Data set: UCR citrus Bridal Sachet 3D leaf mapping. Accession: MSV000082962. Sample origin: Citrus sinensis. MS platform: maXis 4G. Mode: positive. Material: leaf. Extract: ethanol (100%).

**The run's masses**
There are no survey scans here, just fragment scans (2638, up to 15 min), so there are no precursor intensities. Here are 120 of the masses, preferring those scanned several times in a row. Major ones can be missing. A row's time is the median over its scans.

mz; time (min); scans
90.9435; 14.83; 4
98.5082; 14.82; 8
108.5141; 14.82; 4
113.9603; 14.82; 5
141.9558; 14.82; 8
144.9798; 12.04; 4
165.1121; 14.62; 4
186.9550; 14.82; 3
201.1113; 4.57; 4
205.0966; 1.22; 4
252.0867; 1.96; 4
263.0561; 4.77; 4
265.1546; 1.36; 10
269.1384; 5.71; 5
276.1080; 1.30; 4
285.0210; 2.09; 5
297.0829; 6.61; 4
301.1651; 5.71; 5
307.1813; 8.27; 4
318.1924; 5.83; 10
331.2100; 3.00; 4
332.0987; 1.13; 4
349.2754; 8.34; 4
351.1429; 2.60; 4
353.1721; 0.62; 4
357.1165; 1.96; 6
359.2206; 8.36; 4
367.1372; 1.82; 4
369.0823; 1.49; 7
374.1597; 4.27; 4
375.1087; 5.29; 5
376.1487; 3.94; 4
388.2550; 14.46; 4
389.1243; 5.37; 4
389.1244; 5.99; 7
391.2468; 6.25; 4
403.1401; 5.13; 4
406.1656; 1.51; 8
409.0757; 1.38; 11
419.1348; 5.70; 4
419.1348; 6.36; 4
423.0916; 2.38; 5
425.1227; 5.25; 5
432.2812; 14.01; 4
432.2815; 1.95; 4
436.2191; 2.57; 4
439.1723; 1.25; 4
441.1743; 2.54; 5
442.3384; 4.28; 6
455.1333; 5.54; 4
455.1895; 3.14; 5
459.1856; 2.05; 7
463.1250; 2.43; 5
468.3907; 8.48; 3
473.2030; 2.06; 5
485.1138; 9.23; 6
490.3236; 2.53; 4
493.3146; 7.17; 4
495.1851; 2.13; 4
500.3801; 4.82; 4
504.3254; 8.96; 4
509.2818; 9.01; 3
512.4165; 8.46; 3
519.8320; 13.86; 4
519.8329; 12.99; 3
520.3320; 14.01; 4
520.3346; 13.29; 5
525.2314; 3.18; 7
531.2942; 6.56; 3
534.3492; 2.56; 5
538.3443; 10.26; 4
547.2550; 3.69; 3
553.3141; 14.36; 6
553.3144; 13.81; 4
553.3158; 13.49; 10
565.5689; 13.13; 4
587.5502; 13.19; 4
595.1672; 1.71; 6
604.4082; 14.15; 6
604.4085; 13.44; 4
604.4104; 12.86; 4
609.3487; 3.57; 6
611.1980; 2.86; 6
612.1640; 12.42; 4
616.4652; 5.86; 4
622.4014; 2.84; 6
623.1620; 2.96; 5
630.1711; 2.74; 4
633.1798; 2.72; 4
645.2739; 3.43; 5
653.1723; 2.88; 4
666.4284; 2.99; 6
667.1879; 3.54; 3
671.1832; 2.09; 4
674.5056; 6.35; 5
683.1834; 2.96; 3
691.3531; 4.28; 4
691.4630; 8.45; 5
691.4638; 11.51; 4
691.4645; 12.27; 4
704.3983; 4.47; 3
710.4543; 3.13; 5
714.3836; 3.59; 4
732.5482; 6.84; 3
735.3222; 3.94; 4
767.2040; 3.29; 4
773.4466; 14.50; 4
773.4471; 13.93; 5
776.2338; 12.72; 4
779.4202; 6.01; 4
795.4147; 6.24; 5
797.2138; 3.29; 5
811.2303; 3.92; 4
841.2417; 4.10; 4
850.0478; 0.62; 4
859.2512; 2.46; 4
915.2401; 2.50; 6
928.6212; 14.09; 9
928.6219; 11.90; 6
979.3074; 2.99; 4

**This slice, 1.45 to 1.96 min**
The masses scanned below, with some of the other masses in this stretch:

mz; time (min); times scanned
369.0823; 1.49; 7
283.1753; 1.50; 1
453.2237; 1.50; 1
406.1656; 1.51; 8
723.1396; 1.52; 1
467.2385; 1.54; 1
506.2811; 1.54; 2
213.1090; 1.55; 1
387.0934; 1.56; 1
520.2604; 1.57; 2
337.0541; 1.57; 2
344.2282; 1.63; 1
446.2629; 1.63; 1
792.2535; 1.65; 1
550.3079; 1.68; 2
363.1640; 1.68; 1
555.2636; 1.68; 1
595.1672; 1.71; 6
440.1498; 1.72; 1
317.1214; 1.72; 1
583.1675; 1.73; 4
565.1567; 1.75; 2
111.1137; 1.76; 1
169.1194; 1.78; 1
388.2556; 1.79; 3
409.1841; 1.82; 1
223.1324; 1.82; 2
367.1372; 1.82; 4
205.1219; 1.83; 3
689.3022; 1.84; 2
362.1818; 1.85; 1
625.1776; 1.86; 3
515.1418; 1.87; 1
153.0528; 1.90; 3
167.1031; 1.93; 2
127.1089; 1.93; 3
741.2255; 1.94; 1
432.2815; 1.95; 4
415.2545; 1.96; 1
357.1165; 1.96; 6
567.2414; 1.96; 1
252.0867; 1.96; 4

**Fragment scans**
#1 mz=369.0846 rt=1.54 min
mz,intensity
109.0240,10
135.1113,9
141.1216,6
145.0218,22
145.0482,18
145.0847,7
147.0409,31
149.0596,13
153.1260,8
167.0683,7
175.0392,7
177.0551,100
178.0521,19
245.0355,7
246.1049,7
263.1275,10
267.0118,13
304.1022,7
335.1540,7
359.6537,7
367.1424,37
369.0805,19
Ion formula probably C16H17O10+. This scan alone may not settle the call. (p = 0.78).
Peak formulas, by exact mass: 369.0805 precursor | 267.0118 C11H7O8+ | 177.0551 C10H9O3+ | 175.0392 C10H7O3+ | 167.0683 C9H11O3+ | 149.0596 C9H9O2+ | 145.0482 C6H9O4+

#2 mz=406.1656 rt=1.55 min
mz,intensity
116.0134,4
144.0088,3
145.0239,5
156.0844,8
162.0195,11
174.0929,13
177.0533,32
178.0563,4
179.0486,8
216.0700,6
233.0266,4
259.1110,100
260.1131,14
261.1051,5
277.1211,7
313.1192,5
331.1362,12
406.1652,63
Composition C24H24NO5+; not identified further. This scan alone may not settle the call. (p = 0.91).
Peak formulas, by exact mass: 406.1652 precursor | 313.1192 C22H17O2+ (C2H7NO3 lost) | 277.1211 C19H17O2+ | 259.1110 C19H15O+ | 179.0486 C13H7O+ | 177.0533 C10H9O3+

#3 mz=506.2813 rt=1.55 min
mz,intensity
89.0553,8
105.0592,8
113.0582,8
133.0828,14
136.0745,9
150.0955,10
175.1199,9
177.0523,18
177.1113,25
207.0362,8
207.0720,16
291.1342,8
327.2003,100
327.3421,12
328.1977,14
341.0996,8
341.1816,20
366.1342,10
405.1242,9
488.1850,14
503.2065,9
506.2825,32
Composition C20H44NO13+; not identified further. (p = 0.92). Likely class: Organooxygen compounds. This scan alone may not settle the call.
Peak formulas, by exact mass: 506.2825 precursor | 328.1977 C13H30NO8+ | 327.2003 C14H31O8+ | 177.1113 C8H17O4+ | 177.0523 C10H9O3+ | 113.0582 C6H9O2+

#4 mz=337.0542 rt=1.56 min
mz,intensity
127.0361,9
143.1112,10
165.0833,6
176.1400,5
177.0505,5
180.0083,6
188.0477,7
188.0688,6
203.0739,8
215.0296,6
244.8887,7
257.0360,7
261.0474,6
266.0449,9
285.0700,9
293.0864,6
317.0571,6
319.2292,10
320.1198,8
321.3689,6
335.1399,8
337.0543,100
Composition C13H14NaO9+; not identified further. Another ion of the same compound would help confirm this.

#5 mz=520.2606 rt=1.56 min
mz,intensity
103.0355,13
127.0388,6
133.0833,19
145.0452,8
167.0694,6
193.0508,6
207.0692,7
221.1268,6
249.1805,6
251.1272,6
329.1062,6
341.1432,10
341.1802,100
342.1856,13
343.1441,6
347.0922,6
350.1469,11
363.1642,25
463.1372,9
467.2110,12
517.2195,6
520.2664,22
Ion formula probably C20H42NO14+. This scan alone may not settle the call. (p = 0.73).
Peak formulas, by exact mass: 467.2110 C20H35O12+ (2 H2O + NH3 lost) | 341.1802 C14H29O9+ | 341.1432 C13H25O10+ | 329.1062 C11H21O11+ | 251.1272 C14H19O4+ | 167.0694 C9H11O3+ | 127.0388 C6H7O3+
Chance of each structure for C20H38O14 [M+NH4]+: 0.10 O=C(O)COCCOCCOCCOCCOCCOCCOC1OC(CO)C(O)C(O)C1O (in silico) | 0.90 none of these

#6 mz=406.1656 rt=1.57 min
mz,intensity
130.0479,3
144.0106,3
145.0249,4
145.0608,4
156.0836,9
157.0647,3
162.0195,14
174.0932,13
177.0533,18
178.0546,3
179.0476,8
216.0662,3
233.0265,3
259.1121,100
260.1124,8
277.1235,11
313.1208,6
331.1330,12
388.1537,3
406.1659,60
Composition C24H24NO5+; not identified further. This scan alone may not settle the call. (p = 0.90).
Peak formulas, by exact mass: 406.1659 precursor | 331.1330 C22H19O3+ (C2H5NO2 lost) | 313.1208 C22H17O2+ (C2H7NO3 lost) | 277.1235 C19H17O2+ | 259.1121 C19H15O+ | 179.0476 C13H7O+ | 177.0533 C10H9O3+

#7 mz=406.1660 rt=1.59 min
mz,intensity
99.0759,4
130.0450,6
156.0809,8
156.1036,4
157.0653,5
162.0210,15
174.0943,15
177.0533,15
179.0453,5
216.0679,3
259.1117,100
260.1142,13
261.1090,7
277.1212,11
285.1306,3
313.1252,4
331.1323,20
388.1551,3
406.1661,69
Ion formula probably C24H24NO5+. This scan alone may not settle the call. (p = 0.82).
Peak formulas, by exact mass: 406.1661 precursor | 331.1323 C22H19O3+ (C2H5NO2 lost) | 277.1212 C19H17O2+ | 261.1090 C15H17O4+ | 259.1117 C19H15O+ | 177.0533 C10H9O3+ | 157.0653 C11H9O+ | 156.0809 C11H10N+

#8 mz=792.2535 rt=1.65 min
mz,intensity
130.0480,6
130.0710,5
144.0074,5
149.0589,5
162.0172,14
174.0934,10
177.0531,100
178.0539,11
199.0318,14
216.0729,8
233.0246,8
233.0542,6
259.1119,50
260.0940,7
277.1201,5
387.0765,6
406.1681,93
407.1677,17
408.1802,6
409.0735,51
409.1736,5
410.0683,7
Ion formula probably C33H46NO21+. (p = 0.59).
Peak formulas, by exact mass: 409.0735 C18H17O11+ | 408.1802 C24H26NO5+ | 407.1677 C21H27O8+ | 406.1681 C17H28NO10+ | 277.1201 C19H17O2+ | 259.1119 C19H15O+ | 177.0531 C10H9O3+ | 149.0589 C9H9O2+

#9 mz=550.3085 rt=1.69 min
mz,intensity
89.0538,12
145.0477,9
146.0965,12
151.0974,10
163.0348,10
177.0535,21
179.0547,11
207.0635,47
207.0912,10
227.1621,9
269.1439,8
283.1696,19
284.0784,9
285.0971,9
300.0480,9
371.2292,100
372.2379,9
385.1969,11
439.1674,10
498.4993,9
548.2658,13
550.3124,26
Composition C22H48NO14+; not identified further. (p = 0.95). Likely class: Organooxygen compounds. This scan alone may not settle the call.
Peak formulas, by exact mass: 372.2379 C19H34NO6+ | 285.0971 C13H17O7+ | 283.1696 C19H23O2+ | 227.1621 C13H23O3+ | 207.0635 C11H11O4+ | 179.0547 C6H11O6+ | 177.0535 C10H9O3+ | 151.0974 C6H15O4+ | 145.0477 C6H9O4+

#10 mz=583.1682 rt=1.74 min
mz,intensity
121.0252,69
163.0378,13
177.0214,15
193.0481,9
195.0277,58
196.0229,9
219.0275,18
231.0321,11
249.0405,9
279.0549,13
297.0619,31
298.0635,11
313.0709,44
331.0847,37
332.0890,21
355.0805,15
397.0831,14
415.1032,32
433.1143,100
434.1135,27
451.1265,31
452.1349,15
Ion C26H31O15+, likely [M+H]+ of C26H30O15; structure open. (p = 0.81).
Peak formulas, by exact mass: 355.0805 C19H15O7+ | 331.0847 C10H19O12+ | 313.0709 C17H13O6+ | 297.0619 C13H13O8+ | 249.0405 C12H9O6+ | 219.0275 C11H7O5+ | 195.0277 C9H7O5+ | 193.0481 C10H9O4+ | 163.0378 C9H7O3+

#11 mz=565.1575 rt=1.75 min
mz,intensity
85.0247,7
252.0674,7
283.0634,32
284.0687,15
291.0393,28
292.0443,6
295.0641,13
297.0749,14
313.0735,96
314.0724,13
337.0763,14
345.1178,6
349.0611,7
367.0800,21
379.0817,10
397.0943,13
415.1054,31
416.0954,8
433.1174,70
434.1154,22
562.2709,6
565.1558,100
Comes out with scan 10, and together they fit one molecule, C26H30O15, as [M+H]+ there and [M+H-H2O]+ here. The ion is then C26H29O14+.
Peak formulas, by exact mass: 565.1558 precursor | 415.1054 C14H23O14+ | 397.0943 C14H21O13+ | 367.0800 C20H15O7+ | 349.0611 C9H17O14+ | 345.1178 C15H21O9+ | 337.0763 C12H17O11+ | 313.0735 C10H17O11+ | 297.0749 C17H13O5+ | 295.0641 C10H15O10+ | 283.0634 C9H15O10+
Chance of each structure for C26H28O14 [M+H]+: 0.10 Isovitexin 2''-O-arabinoside, O=c1cc(-c2ccc(O)cc2)oc2cc(O)c(C3OC(CO)C(O)C(O)C3OC3OCC(O)C(O)C3O)c(O)c12 | 0.06 O=c1cc(-c2ccc(O)cc2)oc2c(C3OC(CO)C(O)C(O)C3OC3OCC(O)C(O)C3O)c(O)cc(O)c12 | 0.04 O=c1cc(-c2ccc(O)cc2)oc2c(C3OC(CO)C(O)C(O)C3OC3OC(CO)C(O)C3O)c(O)cc(O)c12 | 0.80 none of these

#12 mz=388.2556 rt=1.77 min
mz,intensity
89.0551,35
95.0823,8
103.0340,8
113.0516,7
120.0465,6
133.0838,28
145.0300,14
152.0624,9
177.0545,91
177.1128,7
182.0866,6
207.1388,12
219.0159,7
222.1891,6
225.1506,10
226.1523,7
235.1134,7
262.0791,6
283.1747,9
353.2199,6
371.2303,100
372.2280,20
Composition C16H38NO9+; not identified further. This scan alone may not settle the call.

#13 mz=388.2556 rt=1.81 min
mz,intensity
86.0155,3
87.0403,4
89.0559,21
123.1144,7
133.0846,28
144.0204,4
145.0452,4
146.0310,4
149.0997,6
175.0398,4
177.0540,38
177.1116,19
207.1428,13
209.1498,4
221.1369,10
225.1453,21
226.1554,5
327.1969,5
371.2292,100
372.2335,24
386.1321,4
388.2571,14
Likely Octaethylene glycol, OCCOCCOCCOCCOCCOCCOCCOCCO (C16H34O9, [M+NH4]+). (p = 0.85). Likely class: Organooxygen compounds. This scan alone may not settle the call.
Peak formulas, by exact mass: 388.2571 precursor | 371.2292 C16H35O9+ (NH3 lost) | 177.1116 C8H17O4+ | 177.0540 C10H9O3+ | 133.0846 C6H13O3+
Chance of each structure for C16H34O9 [M+NH4]+: 0.85 Octaethylene glycol, OCCOCCOCCOCCOCCOCCOCCOCCO | 0.15 none of these

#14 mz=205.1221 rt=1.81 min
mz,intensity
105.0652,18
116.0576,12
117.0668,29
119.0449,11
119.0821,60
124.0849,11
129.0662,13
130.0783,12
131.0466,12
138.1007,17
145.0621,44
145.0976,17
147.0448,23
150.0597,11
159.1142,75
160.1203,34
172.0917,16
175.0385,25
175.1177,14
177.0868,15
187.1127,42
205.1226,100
Composition C13H17O2+; not identified further. Some main peaks are unassigned, so the spectrum may be mixed.

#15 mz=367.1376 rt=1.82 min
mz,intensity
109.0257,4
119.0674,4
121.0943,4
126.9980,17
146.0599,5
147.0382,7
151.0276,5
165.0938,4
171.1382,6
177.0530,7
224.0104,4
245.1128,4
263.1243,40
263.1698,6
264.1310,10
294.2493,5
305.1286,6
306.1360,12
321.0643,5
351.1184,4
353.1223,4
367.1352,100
Composition C16H24NaO8+; not identified further. This scan alone may not settle the call.

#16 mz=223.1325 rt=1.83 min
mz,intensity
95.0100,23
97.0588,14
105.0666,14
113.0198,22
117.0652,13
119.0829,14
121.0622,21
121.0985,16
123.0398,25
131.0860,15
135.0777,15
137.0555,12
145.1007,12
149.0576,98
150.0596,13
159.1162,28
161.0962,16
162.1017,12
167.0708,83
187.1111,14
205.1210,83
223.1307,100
Composition C13H19O3+; not identified further. This scan alone may not settle the call. (p = 0.95).
Peak formulas, by exact mass: 223.1307 precursor | 205.1210 C13H17O2+ (H2O lost) | 187.1111 C13H15O+ (2 H2O lost) | 167.0708 C9H11O3+ (C4H8 lost) | 161.0962 C11H13O+ (C2H6O2 lost) | 159.1162 C12H15+ (CH2O2 + H2O lost) | 149.0576 C9H9O2+ (C4H10O lost) | 145.1007 C11H13+ (C2H6O3 lost) | 131.0860 C10H11+ (C3H8O3 lost)

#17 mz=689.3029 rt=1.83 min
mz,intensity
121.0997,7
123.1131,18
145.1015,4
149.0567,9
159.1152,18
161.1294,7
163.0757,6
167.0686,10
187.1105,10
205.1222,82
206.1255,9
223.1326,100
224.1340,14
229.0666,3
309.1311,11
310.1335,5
Ion formula probably C32H49O16+. (p = 0.62).
Peak formulas, by exact mass: 309.1311 C16H21O6+ | 223.1326 C13H19O3+ | 205.1222 C13H17O2+ | 187.1105 C13H15O+ | 167.0686 C9H11O3+ | 163.0757 C10H11O2+ | 159.1152 C12H15+ | 145.1015 C11H13+ | 121.0997 C9H13+

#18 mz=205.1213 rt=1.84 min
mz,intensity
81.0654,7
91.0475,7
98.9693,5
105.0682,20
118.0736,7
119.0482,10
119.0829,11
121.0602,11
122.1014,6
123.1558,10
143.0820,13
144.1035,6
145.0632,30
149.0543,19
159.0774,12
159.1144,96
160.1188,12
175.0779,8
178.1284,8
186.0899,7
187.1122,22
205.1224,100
Composition C13H17O2+; not identified further.

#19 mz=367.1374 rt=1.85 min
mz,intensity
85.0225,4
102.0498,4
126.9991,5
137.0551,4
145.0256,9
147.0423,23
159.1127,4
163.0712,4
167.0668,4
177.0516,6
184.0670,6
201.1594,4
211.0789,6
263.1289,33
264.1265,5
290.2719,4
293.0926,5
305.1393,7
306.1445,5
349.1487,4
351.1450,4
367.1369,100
Ion formula probably C16H24NaO8+. This scan alone may not settle the call. (p = 0.73).
Peak formulas, by exact mass: 367.1369 precursor | 263.1289 C15H19O4+ | 211.0789 C7H15O7+ | 177.0516 C8H10NaO3+ | 167.0668 C7H12NaO3+ | 163.0712 C8H12NaO2+ | 145.0256 C7H6NaO2+ | 126.9991 C3H4NaO4+

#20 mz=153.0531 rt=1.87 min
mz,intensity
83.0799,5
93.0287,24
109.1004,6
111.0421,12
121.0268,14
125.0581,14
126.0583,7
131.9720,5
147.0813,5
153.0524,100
Ion formula probably C8H9O3+. This scan alone may not settle the call.

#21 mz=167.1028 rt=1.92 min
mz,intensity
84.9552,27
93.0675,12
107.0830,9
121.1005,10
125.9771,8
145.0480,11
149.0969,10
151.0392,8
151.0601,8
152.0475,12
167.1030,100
Ion formula probably C6H11N6+. This scan alone may not settle the call.

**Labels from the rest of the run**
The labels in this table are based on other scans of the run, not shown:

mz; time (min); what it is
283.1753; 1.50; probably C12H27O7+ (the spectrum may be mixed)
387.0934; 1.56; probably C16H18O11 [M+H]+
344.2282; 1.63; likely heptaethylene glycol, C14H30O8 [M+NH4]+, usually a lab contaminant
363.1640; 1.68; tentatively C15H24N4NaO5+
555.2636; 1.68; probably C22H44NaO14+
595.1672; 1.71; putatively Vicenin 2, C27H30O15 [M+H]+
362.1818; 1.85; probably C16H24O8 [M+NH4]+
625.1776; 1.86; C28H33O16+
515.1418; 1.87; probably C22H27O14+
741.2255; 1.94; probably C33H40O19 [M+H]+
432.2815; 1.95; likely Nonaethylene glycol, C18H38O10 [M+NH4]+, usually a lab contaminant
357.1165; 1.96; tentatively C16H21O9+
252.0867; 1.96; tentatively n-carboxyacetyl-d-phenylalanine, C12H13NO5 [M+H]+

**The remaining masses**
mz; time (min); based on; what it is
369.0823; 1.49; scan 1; tentatively C16H17O10+
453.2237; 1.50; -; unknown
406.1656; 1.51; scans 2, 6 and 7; probably C24H24NO5+
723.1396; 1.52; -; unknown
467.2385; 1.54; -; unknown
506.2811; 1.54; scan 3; probably C20H44NO13+
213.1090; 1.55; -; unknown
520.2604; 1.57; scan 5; tentatively C20H42NO14+
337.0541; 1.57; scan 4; probably C13H14NaO9+
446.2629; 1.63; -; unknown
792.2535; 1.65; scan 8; tentatively C33H46NO21+
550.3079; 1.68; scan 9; probably C22H48NO14+
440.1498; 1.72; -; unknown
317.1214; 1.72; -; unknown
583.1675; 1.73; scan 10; probably C26H30O15 [M+H]+
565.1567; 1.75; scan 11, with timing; probably [M+H-H2O]+ of the molecule that gives 583.1675 (C26H30O15)
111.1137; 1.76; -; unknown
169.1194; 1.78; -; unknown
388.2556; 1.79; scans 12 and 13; likely Octaethylene glycol, C16H34O9 [M+NH4]+, usually a lab contaminant
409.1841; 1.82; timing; probably [M+K]+ of the molecule that gives 388.2556 (likely Octaethylene glycol), usually a lab contaminant
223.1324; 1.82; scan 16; probably C13H19O3+
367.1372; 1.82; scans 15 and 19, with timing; probably [M+Na]+ of the molecule that gives 362.1818 (C16H24O8)
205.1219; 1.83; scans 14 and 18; probably C13H17O2+ (the spectrum may be mixed)
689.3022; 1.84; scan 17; tentatively C32H49O16+
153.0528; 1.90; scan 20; tentatively C8H9O3+
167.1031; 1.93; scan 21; tentatively C6H11N6+
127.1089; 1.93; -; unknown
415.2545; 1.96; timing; probably [M+H]+ of the molecule that gives 432.2815 (likely Nonaethylene glycol), usually a lab contaminant
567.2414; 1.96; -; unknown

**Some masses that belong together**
- At 1.73 min, 2 masses probably come from one molecule, C26H30O15: 583.1675 [M+H]+ and 565.1567 [M+H-H2O]+.
- At 1.79 min, 2 masses probably come from one molecule, likely Octaethylene glycol (C16H34O9), usually a lab contaminant: 388.2556 [M+NH4]+ and 409.1841 [M+K]+.
- At 1.85 min, 2 masses probably come from one molecule, C16H24O8: 362.1818 [M+NH4]+ and 367.1372 [M+Na]+.
- At 1.95 min, 2 masses probably come from one molecule, likely Nonaethylene glycol (C18H38O10), usually a lab contaminant: 432.2815 [M+NH4]+ and 415.2545 [M+H]+.